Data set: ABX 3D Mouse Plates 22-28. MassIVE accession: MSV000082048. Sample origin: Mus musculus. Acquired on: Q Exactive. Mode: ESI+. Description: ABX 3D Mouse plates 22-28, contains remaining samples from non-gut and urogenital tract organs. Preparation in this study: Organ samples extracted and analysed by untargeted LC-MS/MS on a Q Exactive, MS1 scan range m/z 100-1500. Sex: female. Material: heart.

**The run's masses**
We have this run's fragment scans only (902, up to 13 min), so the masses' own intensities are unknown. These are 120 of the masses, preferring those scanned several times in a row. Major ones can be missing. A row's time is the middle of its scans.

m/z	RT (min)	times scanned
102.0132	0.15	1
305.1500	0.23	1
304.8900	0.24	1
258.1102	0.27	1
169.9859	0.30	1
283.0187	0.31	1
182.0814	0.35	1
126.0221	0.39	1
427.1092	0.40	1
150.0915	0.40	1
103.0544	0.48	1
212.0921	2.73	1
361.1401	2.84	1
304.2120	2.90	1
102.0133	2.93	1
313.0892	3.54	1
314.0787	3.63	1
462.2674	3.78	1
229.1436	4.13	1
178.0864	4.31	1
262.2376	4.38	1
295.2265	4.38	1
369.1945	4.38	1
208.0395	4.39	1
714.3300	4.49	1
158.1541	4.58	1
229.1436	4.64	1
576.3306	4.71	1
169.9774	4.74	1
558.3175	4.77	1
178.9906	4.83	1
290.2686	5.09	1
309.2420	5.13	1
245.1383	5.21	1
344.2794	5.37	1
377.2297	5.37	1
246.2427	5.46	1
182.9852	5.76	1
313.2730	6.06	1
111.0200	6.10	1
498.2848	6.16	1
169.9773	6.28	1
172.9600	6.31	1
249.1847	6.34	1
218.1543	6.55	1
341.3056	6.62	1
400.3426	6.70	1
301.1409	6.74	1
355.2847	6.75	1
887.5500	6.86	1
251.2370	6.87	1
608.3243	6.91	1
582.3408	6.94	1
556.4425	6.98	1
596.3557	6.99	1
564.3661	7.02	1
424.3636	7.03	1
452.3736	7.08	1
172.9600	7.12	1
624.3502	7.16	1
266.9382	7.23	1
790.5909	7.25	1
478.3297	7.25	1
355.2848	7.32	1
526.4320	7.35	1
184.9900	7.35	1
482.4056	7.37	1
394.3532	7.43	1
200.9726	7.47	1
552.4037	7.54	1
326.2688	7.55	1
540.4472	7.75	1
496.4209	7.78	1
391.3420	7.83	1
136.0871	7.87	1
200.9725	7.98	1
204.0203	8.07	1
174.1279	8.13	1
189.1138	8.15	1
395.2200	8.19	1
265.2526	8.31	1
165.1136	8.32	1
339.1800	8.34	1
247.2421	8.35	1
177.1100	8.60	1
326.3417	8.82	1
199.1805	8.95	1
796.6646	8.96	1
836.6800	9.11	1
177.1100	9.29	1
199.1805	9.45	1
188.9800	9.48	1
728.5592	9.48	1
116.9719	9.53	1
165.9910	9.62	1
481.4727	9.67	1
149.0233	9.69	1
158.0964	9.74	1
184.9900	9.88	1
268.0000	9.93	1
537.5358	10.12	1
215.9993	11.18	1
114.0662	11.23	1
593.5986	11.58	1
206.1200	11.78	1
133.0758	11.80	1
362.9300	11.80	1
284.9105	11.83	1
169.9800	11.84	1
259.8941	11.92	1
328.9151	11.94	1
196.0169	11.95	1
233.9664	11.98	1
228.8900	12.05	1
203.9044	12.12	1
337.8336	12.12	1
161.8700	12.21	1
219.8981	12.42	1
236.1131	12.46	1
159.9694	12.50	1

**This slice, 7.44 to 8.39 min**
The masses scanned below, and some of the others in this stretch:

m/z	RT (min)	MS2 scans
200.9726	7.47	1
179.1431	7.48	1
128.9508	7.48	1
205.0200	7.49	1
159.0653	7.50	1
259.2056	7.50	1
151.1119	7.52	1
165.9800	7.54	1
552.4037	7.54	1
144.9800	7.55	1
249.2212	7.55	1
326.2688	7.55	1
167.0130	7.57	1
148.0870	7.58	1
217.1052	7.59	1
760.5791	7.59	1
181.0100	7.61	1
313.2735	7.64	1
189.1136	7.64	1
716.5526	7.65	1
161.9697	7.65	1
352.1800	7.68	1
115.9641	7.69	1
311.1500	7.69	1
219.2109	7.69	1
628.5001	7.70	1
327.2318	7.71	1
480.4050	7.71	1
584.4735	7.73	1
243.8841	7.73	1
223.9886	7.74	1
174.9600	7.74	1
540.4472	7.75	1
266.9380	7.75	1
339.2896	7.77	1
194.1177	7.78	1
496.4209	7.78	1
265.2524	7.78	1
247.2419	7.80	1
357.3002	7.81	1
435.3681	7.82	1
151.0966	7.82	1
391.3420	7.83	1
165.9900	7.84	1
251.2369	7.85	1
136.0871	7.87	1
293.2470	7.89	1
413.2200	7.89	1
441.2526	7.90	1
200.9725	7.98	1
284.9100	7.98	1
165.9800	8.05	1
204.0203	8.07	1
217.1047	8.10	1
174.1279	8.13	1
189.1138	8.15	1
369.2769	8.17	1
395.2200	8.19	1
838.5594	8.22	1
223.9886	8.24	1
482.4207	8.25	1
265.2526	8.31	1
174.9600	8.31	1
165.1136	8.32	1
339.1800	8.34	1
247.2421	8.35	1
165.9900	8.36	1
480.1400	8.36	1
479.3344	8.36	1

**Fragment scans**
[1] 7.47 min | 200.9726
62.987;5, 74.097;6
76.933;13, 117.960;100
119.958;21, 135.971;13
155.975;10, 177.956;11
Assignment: Likely inorganic or metal-containing ion.

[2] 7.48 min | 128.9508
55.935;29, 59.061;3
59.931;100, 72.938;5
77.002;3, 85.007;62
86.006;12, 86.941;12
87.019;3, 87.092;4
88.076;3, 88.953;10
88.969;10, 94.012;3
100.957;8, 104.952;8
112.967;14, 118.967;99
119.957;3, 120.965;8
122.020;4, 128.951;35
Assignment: Likely inorganic or metal-containing ion.

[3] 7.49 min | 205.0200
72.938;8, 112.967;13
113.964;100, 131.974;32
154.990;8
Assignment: Likely inorganic or metal-containing ion.

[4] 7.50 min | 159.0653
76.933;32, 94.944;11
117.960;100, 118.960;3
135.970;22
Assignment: Likely inorganic or metal-containing ion.

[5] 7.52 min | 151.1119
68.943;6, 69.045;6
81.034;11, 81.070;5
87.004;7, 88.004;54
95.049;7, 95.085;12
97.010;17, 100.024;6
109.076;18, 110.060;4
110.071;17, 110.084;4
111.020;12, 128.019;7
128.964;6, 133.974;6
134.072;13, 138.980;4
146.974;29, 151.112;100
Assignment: Best ion formula, uncertain: C10H15O+.

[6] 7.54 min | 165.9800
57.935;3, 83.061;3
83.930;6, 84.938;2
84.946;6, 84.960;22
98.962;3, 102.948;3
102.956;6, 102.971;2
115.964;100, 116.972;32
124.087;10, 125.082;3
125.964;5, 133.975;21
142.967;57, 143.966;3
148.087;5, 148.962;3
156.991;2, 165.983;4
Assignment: Likely inorganic or metal-containing ion.

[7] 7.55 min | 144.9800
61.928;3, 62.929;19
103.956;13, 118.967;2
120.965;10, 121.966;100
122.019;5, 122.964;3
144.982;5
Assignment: Likely inorganic or metal-containing ion.

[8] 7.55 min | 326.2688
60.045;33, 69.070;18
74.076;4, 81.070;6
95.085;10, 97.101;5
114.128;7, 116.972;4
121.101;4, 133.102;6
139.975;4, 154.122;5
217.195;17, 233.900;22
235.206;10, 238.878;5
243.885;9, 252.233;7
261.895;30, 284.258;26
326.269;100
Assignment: The ion is C19H36NO3+. This scan alone may not settle the call.
Peaks: 60.045 C2H6NO+; 69.070 C5H9+; 81.070 C6H9+; 95.085 C7H11+; 97.101 C7H13+; 114.128 C7H16N+; 121.101 C9H13+; 133.102 C10H13+; 217.195 C16H25+; 235.206 C16H27O+; 252.233 C16H30NO+; 284.258 C17H34NO2+; 326.269 C19H36NO3+ (precursor)

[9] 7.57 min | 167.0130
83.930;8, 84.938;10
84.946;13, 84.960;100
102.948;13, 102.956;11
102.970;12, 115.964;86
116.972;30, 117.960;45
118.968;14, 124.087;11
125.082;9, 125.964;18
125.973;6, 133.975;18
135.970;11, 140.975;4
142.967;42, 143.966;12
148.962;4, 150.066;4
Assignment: Likely inorganic or metal-containing ion.

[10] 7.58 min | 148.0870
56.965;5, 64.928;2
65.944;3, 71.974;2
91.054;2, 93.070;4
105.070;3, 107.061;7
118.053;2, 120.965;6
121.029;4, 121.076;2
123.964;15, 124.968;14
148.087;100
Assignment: Best ion formula, uncertain: C8H10N3+.

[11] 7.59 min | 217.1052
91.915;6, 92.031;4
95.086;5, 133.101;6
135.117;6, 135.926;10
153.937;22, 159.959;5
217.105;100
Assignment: Likely inorganic or metal-containing ion. This scan alone may not settle the call.

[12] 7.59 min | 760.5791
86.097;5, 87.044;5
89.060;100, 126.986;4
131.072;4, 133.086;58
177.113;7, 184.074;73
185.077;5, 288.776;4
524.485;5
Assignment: Low-mass fragments fit 133.086 C6H13O3+, 89.060 C4H9O2+, 86.097 C5H12N+. Formula: undetermined. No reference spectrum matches.

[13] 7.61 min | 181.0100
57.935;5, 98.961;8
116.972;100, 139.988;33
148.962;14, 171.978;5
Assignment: Likely inorganic or metal-containing ion.

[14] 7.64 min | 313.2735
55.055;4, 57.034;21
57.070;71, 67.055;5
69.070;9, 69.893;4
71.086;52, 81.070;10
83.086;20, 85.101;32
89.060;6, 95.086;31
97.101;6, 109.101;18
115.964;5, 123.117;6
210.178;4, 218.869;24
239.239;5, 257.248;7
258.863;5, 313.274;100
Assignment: Likely the lipid MG 16:0 (C19H38O4, [M+H-H2O]+).
Peaks: 55.055 C4H7+; 57.034 C3H5O+; 57.070 C4H9+; 67.055 C5H7+; 69.070 C5H9+; 71.086 C5H11+; 81.070 C6H9+; 83.086 C6H11+; 85.101 C6H13+; 95.086 C7H11+; 97.101 C7H13+; 109.101 C8H13+; 123.117 C9H15+; 257.248 C16H33O2+; 313.274 C19H37O3+ (precursor)

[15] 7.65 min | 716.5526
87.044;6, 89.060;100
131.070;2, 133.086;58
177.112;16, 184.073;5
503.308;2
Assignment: Ion C36H78NO12+, likely [M+NH4]+ of C36H74O12; structure open. Class: Organooxygen compounds.
Ranked candidates for C36H74O12 [M+NH4]+: 46% CCCCCCCCCCCCCCOCCOCCOCCOCCOCCOCCOCCOCCOCCOCCOCCO; 54% none of these
Peaks: 87.044 C4H7O2+; 89.060 C4H9O2+; 133.086 C6H13O3+; 177.112 C8H17O4+

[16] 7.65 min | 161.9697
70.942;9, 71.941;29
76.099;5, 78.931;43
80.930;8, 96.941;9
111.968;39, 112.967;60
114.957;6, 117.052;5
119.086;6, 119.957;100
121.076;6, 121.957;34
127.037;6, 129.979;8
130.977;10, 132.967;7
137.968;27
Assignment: Likely inorganic or metal-containing ion.

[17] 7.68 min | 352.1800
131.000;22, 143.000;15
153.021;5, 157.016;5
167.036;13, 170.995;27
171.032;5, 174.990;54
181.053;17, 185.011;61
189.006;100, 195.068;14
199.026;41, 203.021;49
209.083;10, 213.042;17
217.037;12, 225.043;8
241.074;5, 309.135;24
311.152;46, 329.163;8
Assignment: Likely metal adduct ion.

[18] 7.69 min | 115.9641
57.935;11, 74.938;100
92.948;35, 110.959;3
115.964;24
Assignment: Likely inorganic or metal-containing ion.

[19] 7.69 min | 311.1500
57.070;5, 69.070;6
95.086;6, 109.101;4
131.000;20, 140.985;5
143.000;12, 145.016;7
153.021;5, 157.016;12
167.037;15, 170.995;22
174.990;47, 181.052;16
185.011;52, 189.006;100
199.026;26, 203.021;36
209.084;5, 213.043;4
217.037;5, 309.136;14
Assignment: Low-mass fragments fit 95.086 C7H11+, 69.070 C5H9+, 57.070 C4H9+. Formula: undetermined. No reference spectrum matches.

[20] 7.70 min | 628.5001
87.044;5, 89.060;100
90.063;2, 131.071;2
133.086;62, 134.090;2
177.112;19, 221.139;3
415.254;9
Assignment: Tentatively CCCCCCCCCCCCCCOCCOCCOCCOCCOCCOCCOCCOCCOCCO or a related isomer (C32H66O10, [M+NH4]+). Class: Organooxygen compounds.
Peaks: 87.044 C4H7O2+; 89.060 C4H9O2+; 133.086 C6H13O3+; 177.112 C8H17O4+; 415.254 C18H39O10+

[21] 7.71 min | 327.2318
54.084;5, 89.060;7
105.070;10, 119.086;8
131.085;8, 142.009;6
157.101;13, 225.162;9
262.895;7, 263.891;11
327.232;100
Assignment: Best ion formula, uncertain: C22H31O2+.
Ranked candidates for C22H30O2 [M+H]+: 11% CC(=O)C12CC1C=C1C3CC=C4CC(O)CCC4(C)C3CCC12C; 3% CCC1(C(=O)OC)C(c2ccccc2)C=C(C)C2C(C)CC(C)C21; 86% none of these
Peaks: 105.070 C8H9+; 119.086 C9H11+; 131.085 C10H11+; 157.101 C12H13+; 327.232 C22H31O2+ (precursor)

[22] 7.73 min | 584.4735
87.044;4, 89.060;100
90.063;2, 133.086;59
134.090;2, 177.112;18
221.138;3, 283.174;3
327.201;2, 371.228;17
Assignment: Tentatively CCCCCCCCCCCCCCOCCOCCOCCOCCOCCOCCOCCOCCO or a related isomer (C30H62O9, [M+NH4]+). Class: Organooxygen compounds.
Peaks: 89.060 C4H9O2+; 133.086 C6H13O3+; 177.112 C8H17O4+; 371.228 C16H35O9+

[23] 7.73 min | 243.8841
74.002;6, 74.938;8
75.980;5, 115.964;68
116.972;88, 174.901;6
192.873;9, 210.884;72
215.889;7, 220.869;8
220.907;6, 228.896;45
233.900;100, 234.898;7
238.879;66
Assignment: Likely inorganic or metal-containing ion.

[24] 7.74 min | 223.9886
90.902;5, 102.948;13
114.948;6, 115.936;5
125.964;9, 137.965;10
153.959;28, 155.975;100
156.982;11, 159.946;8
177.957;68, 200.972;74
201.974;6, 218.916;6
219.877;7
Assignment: Likely inorganic or metal-containing ion.

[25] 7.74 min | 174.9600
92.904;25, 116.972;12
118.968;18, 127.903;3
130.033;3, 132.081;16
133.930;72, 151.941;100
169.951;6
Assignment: Likely inorganic or metal-containing ion.

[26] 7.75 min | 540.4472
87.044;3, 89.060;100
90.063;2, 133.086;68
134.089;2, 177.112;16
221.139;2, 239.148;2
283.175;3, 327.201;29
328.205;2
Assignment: Tentatively CCCCCCCCCCCCCCOCCOCCOCCOCCOCCOCCOCCO or a related isomer (C28H58O8, [M+NH4]+). Class: Organooxygen compounds.
Peaks: 327.201 C14H31O8+

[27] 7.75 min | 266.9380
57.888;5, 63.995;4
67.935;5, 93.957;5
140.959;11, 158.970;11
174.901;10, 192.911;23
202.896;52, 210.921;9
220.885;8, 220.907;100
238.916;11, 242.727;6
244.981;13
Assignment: Likely inorganic or metal-containing ion.

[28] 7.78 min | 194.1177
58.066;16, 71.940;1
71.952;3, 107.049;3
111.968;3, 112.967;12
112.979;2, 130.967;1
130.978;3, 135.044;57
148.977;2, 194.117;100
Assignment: Tentatively (4-carboxyphenyl)methyl-trimethylazanium, C[N+](C)(C)Cc1ccc(C(=O)O)cc1 (C11H16NO2, [M]+).
Ranked candidates for C11H16NO2 [M]+: 52% (4-carboxyphenyl)methyl-trimethylazanium, C[N+](C)(C)Cc1ccc(C(=O)O)cc1; 48% none of these
Peaks: 58.066 C3H8N+; 107.049 C7H7O+; 135.044 C8H7O2+; 194.117 C11H16NO2+ (precursor)

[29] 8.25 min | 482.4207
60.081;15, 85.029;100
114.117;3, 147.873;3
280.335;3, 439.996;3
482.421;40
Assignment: The ion is C29H56NO4+. Class: Fatty Acyls. This scan alone may not settle the call.
Peaks: 60.081 C3H10N+; 85.029 C4H5O2+; 482.421 C29H56NO4+ (precursor)

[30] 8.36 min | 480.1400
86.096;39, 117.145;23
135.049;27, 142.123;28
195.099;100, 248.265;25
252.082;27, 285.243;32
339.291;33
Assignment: Low-mass fragments fit 142.123 C8H16NO+, 86.096 C5H12N+. Formula: undetermined. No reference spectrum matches.

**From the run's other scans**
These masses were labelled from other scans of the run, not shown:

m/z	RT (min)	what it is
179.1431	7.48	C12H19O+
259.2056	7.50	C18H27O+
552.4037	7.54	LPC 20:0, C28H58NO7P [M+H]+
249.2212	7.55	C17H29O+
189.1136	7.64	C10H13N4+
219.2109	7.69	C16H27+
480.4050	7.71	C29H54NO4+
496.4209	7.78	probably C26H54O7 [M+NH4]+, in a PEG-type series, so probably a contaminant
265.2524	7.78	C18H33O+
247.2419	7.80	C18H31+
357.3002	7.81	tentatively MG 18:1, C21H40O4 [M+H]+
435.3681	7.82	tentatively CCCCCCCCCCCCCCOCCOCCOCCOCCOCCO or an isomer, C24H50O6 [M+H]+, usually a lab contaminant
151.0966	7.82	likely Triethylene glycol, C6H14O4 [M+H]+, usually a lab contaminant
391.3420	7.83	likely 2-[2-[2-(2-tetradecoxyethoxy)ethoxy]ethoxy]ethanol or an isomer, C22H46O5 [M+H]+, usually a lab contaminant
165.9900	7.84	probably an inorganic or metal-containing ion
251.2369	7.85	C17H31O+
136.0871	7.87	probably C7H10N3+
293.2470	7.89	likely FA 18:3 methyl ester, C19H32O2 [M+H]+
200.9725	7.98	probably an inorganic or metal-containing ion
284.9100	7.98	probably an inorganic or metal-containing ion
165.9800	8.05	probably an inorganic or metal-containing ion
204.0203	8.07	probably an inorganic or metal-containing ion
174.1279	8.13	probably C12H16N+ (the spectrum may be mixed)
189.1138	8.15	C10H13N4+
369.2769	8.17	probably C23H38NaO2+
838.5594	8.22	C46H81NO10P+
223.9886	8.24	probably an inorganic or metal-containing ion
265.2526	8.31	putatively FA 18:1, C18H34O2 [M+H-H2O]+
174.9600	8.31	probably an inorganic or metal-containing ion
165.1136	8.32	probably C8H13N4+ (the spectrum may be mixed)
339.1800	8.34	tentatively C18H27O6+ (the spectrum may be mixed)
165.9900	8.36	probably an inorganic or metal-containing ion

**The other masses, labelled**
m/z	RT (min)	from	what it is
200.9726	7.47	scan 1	probably an inorganic or metal-containing ion
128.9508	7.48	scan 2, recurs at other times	probably an inorganic or metal-containing ion (perhaps background, or a peak's tail)
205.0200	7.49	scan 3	probably an inorganic or metal-containing ion
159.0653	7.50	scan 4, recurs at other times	probably an inorganic or metal-containing ion (perhaps background, or a peak's tail)
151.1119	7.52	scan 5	tentatively C10H15O+
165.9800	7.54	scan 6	probably an inorganic or metal-containing ion
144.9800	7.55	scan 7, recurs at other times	probably an inorganic or metal-containing ion (perhaps background, or a peak's tail)
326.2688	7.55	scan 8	probably C19H36NO3+
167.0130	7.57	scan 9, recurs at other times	probably an inorganic or metal-containing ion (perhaps background, or a peak's tail)
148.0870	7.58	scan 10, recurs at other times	tentatively C8H10N3+ (perhaps background, or a peak's tail)
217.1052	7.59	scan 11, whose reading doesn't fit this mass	unknown
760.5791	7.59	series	probably a PEG-type polymer or detergent, one of a series with steps of C2H4O
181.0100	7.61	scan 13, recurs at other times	probably an inorganic or metal-containing ion (perhaps background, or a peak's tail)
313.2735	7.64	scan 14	likely MG 16:0, C19H38O4 [M+H-H2O]+
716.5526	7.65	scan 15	probably C36H74O12 [M+NH4]+, in a PEG-type series, so probably a contaminant
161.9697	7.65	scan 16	probably an inorganic or metal-containing ion
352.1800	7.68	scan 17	probably a metal adduct ion
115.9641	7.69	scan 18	probably an inorganic or metal-containing ion
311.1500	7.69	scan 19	unknown
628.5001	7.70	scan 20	tentatively CCCCCCCCCCCCCCOCCOCCOCCOCCOCCOCCOCCOCCOCCO or an isomer, C32H66O10 [M+NH4]+, usually a lab contaminant
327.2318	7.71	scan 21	tentatively C22H31O2+
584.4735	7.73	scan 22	tentatively CCCCCCCCCCCCCCOCCOCCOCCOCCOCCOCCOCCOCCO or an isomer, C30H62O9 [M+NH4]+, usually a lab contaminant
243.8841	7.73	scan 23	probably an inorganic or metal-containing ion
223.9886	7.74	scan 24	probably an inorganic or metal-containing ion
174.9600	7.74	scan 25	probably an inorganic or metal-containing ion
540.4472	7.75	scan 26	tentatively CCCCCCCCCCCCCCOCCOCCOCCOCCOCCOCCOCCO or an isomer, C28H58O8 [M+NH4]+, usually a lab contaminant
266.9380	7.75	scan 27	probably an inorganic or metal-containing ion
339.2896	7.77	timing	probably [M+H-H2O]+ of the molecule that gives 357.3002 (tentatively MG 18:1)
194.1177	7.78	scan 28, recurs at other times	tentatively (4-carboxyphenyl)methyl-trimethylazanium, C11H16NO2 [M]+, usually a lab contaminant (perhaps background, or a peak's tail)
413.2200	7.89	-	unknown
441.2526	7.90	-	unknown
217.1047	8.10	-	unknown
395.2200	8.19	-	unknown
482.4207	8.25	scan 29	probably C29H56NO4+
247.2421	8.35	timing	probably [M+H-2H2O]+ of the molecule that gives 265.2526 (putatively FA 18:1)
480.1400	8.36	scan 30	unknown
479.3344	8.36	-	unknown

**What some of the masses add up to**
- At 7.81 min, 2 masses probably come from one molecule, tentatively MG 18:1 (C21H40O4): 357.3002 [M+H]+ and 339.2896 [M+H-H2O]+.
- At 8.31 min, 2 masses probably come from one molecule, putatively FA 18:1 (C18H34O2): 265.2526 [M+H-H2O]+ and 247.2421 [M+H-2H2O]+.